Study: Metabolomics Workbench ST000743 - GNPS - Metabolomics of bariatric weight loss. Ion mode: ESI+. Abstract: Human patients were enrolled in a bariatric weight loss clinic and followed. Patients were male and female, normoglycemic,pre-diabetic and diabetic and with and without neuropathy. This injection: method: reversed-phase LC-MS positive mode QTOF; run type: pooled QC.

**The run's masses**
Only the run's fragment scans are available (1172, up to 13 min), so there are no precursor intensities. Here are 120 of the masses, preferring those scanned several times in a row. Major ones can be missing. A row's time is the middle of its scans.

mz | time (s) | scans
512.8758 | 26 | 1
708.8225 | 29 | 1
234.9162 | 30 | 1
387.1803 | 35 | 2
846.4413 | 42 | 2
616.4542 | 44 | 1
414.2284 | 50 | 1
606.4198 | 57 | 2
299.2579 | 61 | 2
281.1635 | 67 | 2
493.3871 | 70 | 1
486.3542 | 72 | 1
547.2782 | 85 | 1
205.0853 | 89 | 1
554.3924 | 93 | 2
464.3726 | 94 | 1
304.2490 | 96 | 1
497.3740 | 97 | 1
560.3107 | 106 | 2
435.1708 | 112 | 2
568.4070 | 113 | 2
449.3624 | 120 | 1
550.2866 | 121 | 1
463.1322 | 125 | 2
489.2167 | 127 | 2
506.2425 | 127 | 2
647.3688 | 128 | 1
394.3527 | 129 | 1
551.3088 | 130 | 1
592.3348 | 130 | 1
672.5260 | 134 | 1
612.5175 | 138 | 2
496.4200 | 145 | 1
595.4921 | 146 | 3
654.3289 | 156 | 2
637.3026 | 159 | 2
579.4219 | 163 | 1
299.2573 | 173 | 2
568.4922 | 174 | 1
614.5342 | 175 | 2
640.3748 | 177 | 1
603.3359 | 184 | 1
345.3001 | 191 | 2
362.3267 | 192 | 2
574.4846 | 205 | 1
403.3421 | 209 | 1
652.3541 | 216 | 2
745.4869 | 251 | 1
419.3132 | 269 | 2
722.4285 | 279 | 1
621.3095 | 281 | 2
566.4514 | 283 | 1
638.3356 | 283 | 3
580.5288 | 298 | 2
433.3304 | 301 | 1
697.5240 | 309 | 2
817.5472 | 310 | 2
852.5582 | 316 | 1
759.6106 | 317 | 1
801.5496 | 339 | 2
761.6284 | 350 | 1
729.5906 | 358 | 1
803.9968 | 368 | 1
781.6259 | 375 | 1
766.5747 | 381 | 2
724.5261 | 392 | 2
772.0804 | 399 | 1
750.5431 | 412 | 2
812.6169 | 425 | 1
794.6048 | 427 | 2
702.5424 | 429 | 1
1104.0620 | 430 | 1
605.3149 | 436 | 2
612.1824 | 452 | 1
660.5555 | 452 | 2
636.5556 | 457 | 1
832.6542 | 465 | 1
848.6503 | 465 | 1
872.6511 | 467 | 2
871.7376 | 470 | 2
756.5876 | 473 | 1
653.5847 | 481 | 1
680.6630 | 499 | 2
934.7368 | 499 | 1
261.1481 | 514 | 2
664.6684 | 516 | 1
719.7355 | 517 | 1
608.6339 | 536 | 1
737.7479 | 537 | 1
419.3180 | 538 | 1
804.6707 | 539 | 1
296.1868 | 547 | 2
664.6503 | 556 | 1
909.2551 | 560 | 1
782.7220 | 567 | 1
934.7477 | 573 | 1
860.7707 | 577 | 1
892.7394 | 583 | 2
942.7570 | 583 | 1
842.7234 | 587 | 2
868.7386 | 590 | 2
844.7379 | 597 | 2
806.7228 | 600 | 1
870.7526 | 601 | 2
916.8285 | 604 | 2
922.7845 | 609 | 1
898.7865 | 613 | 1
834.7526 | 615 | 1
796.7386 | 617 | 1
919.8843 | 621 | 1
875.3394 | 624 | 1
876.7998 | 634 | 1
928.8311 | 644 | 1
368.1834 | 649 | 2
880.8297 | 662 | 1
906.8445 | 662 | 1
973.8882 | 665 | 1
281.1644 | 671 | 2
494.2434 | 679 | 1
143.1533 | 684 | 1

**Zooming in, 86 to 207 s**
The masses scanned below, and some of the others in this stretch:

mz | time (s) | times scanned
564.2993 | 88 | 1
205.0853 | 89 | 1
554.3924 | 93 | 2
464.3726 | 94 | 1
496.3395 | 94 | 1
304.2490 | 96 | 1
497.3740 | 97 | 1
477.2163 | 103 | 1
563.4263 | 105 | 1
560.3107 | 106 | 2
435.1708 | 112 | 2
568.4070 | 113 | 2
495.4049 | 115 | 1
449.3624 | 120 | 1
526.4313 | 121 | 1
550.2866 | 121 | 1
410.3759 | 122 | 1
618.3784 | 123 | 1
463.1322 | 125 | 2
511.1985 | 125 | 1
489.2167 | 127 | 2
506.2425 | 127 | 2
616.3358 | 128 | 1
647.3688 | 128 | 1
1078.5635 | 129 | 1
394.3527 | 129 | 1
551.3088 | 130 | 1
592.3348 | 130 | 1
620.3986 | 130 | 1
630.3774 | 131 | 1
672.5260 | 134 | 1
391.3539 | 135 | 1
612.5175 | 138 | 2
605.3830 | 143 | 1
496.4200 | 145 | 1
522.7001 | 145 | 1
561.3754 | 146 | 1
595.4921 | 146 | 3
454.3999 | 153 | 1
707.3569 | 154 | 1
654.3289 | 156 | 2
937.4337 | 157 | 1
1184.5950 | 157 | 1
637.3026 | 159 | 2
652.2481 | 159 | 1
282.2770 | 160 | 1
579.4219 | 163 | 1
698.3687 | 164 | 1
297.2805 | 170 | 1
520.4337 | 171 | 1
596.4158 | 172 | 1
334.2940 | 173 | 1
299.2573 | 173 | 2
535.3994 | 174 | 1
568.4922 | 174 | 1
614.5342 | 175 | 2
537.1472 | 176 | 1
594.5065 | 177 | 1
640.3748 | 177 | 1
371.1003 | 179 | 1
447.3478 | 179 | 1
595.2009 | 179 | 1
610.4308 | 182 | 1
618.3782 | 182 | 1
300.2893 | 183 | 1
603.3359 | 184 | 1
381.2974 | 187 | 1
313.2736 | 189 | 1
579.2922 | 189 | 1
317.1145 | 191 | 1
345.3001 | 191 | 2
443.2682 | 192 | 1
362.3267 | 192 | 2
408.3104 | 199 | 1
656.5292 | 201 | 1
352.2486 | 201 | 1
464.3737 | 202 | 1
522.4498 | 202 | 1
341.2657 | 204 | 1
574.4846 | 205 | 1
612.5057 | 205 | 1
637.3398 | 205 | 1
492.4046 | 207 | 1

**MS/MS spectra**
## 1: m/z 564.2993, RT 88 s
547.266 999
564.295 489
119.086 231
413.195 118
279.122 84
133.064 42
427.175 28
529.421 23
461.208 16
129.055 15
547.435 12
Tentative composition C33H42NO7+.
Peaks:
119.086 C9H11+
133.064 C9H9O+
279.122 C15H19O5+
413.195 C24H29O6+
547.266 C33H39O7+
564.295 C33H42NO7+ precursor

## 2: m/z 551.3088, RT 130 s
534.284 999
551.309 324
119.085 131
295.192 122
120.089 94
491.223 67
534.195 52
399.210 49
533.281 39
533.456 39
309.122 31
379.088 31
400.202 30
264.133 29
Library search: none. Formula: undetermined. Mass differences fit NH3 to 534.284. Fragments with one fitting formula: 119.085 C9H11+.

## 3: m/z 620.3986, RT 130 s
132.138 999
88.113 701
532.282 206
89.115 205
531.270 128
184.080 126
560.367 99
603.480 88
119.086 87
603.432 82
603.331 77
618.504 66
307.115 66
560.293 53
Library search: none. Formula: undetermined. Fragments with one fitting formula: 132.138 C7H18NO+, 119.086 C9H11+.

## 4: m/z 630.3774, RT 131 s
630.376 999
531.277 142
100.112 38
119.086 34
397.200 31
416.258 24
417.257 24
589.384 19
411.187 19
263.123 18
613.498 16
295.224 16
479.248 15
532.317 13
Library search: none. Formula: undetermined. Fragments with one fitting formula: 119.086 C9H11+, 100.112 C6H14N+.

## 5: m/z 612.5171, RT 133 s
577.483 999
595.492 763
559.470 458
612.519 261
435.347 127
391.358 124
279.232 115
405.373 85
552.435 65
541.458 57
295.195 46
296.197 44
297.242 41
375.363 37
Likely formula C36H66O6 ([M+NH4]+, ion C36H70NO6+).
Peaks:
279.232 C18H31O2+
297.242 C18H33O3+
391.358 C26H47O2+
405.373 C27H49O2+
541.458 C36H61O3+
559.470 C36H63O4+
577.483 C36H65O5+
595.492 C36H67O6+
612.519 C36H70NO6+ precursor

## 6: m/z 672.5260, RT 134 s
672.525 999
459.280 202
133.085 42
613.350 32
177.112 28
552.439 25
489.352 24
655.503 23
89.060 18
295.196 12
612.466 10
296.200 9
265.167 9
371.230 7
Likely formula C34H70O11 ([M+NH4]+, ion C34H74NO11+). Class: Organooxygen compounds.
Structure candidates for C34H70O11 [M+NH4]+, most likely first:
35% CCCCCCCCCCCCCCOCCOCCOCCOCCOCCOCCOCCOCCOCCOCCO
5% CCCCCCCCCCCCC(C)OCCOCCOCCOCCOCCOCCOCCOCCOCCOCCO (in silico)
60% other
Peaks:
89.060 C4H9O2+
133.085 C6H13O3+
177.112 C8H17O4+
296.200 C20H26NO+
459.280 C20H43O11+
552.439 C33H60O6+•
612.466 C31H66NO10+
672.525 C34H74NO11+ precursor

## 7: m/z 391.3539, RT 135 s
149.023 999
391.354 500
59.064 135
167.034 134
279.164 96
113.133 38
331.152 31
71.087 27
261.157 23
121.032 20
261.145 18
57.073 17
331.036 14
Tentative composition C21H47N2O4+. Another ion of the same compound would help confirm this.

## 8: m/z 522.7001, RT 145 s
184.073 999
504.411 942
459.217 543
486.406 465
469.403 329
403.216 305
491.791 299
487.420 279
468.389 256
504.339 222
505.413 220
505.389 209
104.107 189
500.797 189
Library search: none. Formula: undetermined. Fragments with one fitting formula: 104.107 C5H14NO+. Commonly read as 104.107 (choline), though other structures fit.

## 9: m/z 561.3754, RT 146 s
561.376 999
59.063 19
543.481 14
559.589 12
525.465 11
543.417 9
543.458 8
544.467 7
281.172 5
Tentative composition C28H58KO8+. Another ion of the same compound would help confirm this.

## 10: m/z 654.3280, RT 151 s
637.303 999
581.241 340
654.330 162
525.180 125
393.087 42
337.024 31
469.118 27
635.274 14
[M+NH4]+ of C33H50O8P2; best candidate, uncertain: CC(C)(C)c1ccc(OP2(=O)OCC3(CO2)COP(=O)(Oc2ccc(C(C)(C)C)cc2C(C)(C)C)OC3)c(C(C)(C)C)c1.
Structure candidates for C33H50O8P2 [M+NH4]+, most likely first:
63% CC(C)(C)c1ccc(OP2(=O)OCC3(CO2)COP(=O)(Oc2ccc(C(C)(C)C)cc2C(C)(C)C)OC3)c(C(C)(C)C)c1
37% other
Peaks:
393.087 C15H23O8P2+
525.180 C25H35O8P2+
581.241 C29H43O8P2+
637.303 C33H51O8P2+
654.330 C33H54NO8P2+ precursor

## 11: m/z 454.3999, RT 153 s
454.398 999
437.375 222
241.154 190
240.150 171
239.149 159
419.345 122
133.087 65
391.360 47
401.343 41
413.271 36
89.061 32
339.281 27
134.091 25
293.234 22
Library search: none. Formula: undetermined. Mass differences fit NH3 to 437.375. Fragments with one fitting formula: 133.087 C6H13O3+. Commonly read as 133.087 (polyethylene glycol unit), though other structures fit.

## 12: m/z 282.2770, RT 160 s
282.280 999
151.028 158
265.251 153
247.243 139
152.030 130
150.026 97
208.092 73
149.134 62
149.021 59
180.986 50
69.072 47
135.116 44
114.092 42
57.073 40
Tentative composition C18H36NO+.

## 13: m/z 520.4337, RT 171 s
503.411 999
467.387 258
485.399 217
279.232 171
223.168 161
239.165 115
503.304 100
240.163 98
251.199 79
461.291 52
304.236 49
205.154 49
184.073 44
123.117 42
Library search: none. Tentative formulas, best first: C32H58NO4+, score 0.71. The first would be C32H54O4 as [M+NH4]+. If C32H58NO4+: fragment formulas: 503.411 C32H55O4+, 485.399 C32H53O3+, 467.387 C32H51O2+, 279.232 C18H31O2+, 251.199 C16H27O2+, 239.165 C14H23O3+, 223.168 C14H23O2+, 123.117 C9H15+. Mass differences fit H2O + NH3 to 485.399.

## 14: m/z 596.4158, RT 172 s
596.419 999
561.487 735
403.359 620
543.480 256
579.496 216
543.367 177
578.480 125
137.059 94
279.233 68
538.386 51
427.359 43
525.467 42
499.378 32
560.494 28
Tentative composition C33H58NO8+.

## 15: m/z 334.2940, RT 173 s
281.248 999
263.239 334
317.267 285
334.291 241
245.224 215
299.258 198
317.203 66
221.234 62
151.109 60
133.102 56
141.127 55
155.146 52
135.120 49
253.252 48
Tentative composition C18H40NO4+. Another ion of the same compound would help confirm this.
Peaks:
133.102 C10H13+
141.127 C9H17O+
253.252 C17H33O+
281.248 C18H33O2+
299.258 C18H35O3+
317.267 C18H37O4+

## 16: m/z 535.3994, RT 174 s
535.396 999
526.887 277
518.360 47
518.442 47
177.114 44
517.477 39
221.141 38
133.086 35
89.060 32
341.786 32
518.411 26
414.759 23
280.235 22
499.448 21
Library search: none. Formula: undetermined. Fragments with one fitting formula: 133.086 C6H13O3+, 89.060 C4H9O2+.

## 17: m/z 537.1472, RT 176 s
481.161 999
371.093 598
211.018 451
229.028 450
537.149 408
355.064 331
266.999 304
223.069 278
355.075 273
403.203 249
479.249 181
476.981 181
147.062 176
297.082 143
Likely siloxane background ion. A better scan would help confirm this.

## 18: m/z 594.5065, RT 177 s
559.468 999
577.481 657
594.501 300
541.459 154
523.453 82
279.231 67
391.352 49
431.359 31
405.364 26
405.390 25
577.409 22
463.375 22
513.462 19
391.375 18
Tentative composition C36H68NO5+. Another ion of the same compound would help confirm this.

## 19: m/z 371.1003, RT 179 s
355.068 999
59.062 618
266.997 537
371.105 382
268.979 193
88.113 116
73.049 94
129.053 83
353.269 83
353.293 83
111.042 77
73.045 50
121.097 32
Likely siloxane background ion.

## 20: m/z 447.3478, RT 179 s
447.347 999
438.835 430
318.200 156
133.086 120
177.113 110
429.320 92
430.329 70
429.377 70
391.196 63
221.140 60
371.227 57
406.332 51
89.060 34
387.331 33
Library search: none. Formula: undetermined. Fragments with one fitting formula: 133.086 C6H13O3+, 89.060 C4H9O2+. Commonly read as 133.086 (polyethylene glycol unit), though other structures fit.

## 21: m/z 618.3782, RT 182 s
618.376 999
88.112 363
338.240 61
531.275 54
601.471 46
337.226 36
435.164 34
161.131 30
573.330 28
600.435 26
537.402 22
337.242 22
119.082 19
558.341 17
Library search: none. Formula: undetermined. Fragments with one fitting formula: 119.082 C4H11N2O2+, 88.112 C5H14N+.

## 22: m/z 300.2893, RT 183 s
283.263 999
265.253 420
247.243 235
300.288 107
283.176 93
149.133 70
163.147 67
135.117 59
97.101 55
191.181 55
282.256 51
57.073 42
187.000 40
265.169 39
Tentative composition C18H38NO2+. Another ion of the same compound would help confirm this.
Peaks:
97.101 C7H13+
135.117 C10H15+
265.253 C18H33O+
283.263 C18H35O2+
300.288 C18H38NO2+ precursor

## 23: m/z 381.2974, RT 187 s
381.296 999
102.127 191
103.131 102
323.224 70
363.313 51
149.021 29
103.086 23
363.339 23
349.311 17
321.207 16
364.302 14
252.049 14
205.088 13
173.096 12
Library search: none. Formula: undetermined. Fragments with one fitting formula: 103.086 C4H11N2O+, 102.127 C6H16N+.

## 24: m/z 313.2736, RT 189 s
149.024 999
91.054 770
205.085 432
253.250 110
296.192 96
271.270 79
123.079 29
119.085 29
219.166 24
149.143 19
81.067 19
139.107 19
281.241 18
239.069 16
Tentative composition C19H37O3+. May be an in-source fragment.

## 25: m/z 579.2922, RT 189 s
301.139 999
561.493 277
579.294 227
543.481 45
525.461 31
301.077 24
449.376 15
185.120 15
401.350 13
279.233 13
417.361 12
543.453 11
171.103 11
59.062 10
Tentative composition C32H44NaO8+. A better scan would help confirm this.

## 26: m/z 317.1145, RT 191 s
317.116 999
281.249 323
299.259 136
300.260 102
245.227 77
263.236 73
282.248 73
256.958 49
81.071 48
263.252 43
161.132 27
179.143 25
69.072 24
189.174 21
Tentative composition C16H22KO4+. Another ion of the same compound would help confirm this.

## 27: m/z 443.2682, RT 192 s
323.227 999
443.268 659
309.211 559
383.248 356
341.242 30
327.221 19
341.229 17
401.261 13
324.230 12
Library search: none. Tentative formulas, best first: C21H39N4O4S+, score 0.13. Mass differences fit C2H4O2 to 383.248.

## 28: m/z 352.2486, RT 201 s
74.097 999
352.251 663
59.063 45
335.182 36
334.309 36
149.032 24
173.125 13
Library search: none. Tentative formulas, best first: C20H34NO4+, score 0.60. Fragments with one fitting formula: 74.097 C4H12N+.

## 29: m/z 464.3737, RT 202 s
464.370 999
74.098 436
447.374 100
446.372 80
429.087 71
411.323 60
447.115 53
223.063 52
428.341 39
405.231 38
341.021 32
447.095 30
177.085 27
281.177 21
Tentative composition C28H50NO4+. A better scan would help confirm this.

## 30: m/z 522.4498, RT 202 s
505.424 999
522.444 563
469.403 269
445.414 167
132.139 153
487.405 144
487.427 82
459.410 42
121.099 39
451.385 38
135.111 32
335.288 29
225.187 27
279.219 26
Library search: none. Tentative formulas, best first: C32H60NO4+, score 0.75. If C32H60NO4+: fragments: 505.424 C32H57O4+, 469.403 C32H53O2+. Mass differences fit NH3 to 505.424.

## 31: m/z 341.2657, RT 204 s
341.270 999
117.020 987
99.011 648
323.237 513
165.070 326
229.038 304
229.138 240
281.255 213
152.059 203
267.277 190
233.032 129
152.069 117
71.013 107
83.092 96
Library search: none. Formula: undetermined. Fragments with one fitting formula: 71.013 C3H3O2+.

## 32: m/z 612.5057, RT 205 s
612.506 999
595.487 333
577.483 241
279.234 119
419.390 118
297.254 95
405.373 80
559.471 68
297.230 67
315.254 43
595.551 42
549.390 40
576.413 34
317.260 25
Tentative composition C32H70NO9+. A better scan would help confirm this.

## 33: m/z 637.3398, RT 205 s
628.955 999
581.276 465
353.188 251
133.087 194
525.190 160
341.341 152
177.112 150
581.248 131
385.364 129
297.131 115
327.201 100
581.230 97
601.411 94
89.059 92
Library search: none. Formula: undetermined. Mass differences fit C4H8 to 581.276. Fragments with one fitting formula: 89.059 C4H9O2+.

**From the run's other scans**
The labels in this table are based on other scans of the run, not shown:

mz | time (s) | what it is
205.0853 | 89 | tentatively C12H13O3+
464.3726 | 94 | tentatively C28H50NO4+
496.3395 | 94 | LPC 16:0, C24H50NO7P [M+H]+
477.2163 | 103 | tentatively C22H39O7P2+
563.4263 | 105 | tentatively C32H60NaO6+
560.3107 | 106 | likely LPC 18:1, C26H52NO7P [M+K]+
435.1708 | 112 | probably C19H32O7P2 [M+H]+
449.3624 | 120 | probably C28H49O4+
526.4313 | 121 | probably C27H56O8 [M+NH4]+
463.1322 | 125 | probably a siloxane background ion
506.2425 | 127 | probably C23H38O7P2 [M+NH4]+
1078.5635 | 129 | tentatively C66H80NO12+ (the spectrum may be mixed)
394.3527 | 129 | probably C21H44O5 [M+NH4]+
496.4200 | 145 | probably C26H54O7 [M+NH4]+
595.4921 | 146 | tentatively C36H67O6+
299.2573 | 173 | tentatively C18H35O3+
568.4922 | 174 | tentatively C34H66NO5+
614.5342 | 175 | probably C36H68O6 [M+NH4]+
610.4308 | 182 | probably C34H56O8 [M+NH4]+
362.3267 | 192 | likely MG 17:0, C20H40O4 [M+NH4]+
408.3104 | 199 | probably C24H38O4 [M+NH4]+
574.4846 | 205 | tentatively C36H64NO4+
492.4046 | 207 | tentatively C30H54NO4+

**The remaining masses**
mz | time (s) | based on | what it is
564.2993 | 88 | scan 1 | tentatively C33H42NO7+
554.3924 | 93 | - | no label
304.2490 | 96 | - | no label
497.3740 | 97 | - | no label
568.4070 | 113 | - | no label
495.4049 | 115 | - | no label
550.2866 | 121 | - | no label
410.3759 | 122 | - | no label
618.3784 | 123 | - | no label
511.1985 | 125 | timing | probably [M+Na]+ of the molecule that gives 506.2425 (C23H38O7P2)
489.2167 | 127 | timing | probably [M+H]+ of the molecule that gives 506.2425 (C23H38O7P2)
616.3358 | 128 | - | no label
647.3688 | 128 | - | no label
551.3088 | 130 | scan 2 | no label
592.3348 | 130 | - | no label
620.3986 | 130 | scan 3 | no label
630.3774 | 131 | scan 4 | no label
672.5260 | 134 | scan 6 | probably C34H70O11 [M+NH4]+
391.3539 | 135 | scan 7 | tentatively C21H47N2O4+
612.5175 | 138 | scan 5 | probably C36H66O6 [M+NH4]+
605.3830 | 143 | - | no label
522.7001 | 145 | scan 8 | no label
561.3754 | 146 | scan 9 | tentatively C28H58KO8+
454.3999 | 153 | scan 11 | no label
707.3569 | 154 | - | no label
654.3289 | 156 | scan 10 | tentatively CC(C)(C)c1ccc(OP2(=O)OCC3(CO2)COP(=O)(Oc2ccc(C(C)(C)C)cc2C(C)(C)C)OC3)c(C(C)(C)C)c1, C33H50O8P2 [M+NH4]+, usually a lab contaminant
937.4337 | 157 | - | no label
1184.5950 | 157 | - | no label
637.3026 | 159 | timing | probably [M+H]+ of the molecule that gives 654.3289 (C33H50O8P2), usually a lab contaminant
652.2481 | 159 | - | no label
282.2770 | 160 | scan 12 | tentatively C18H36NO+
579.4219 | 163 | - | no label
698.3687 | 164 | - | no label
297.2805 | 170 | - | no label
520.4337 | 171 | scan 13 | no label
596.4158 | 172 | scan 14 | tentatively C33H58NO8+
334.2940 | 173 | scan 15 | tentatively C18H40NO4+
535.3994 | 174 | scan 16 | no label
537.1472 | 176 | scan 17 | probably a siloxane background ion
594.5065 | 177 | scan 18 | tentatively C36H68NO5+
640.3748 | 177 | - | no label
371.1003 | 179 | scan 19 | probably a siloxane background ion
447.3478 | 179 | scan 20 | no label
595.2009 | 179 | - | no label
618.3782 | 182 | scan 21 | no label
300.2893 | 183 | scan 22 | tentatively C18H38NO2+
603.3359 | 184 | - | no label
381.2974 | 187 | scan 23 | no label
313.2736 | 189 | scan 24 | tentatively C19H37O3+
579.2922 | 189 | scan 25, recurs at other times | tentatively C32H44NaO8+ (perhaps background, or a peak's tail)
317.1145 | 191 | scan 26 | tentatively C16H22KO4+
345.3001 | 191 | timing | probably [M+H]+ of the molecule that gives 362.3267 (likely MG 17:0)
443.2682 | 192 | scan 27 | no label
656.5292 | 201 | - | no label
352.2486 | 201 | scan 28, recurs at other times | no label (perhaps background, or a peak's tail)
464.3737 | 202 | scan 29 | tentatively C28H50NO4+
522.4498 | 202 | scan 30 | no label
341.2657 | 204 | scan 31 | no label
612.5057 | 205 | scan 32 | tentatively C32H70NO9+
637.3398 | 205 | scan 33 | no label

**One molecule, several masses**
- At 127 s, 3 masses probably come from one molecule, C23H38O7P2: 506.2425 [M+NH4]+, 489.2167 [M+H]+ and 511.1985 [M+Na]+.
- At 156 s, 2 masses probably come from one molecule, tentatively CC(C)(C)c1ccc(OP2(=O)OCC3(CO2)COP(=O)(Oc2ccc(C(C)(C)C)cc2C(C)(C)C)OC3)c(C(C)(C)C)c1 (C33H50O8P2), usually a lab contaminant: 654.3289 [M+NH4]+ and 637.3026 [M+H]+.
- At 192 s, 2 masses probably come from one molecule, likely MG 17:0 (C20H40O4): 362.3267 [M+NH4]+ and 345.3001 [M+H]+.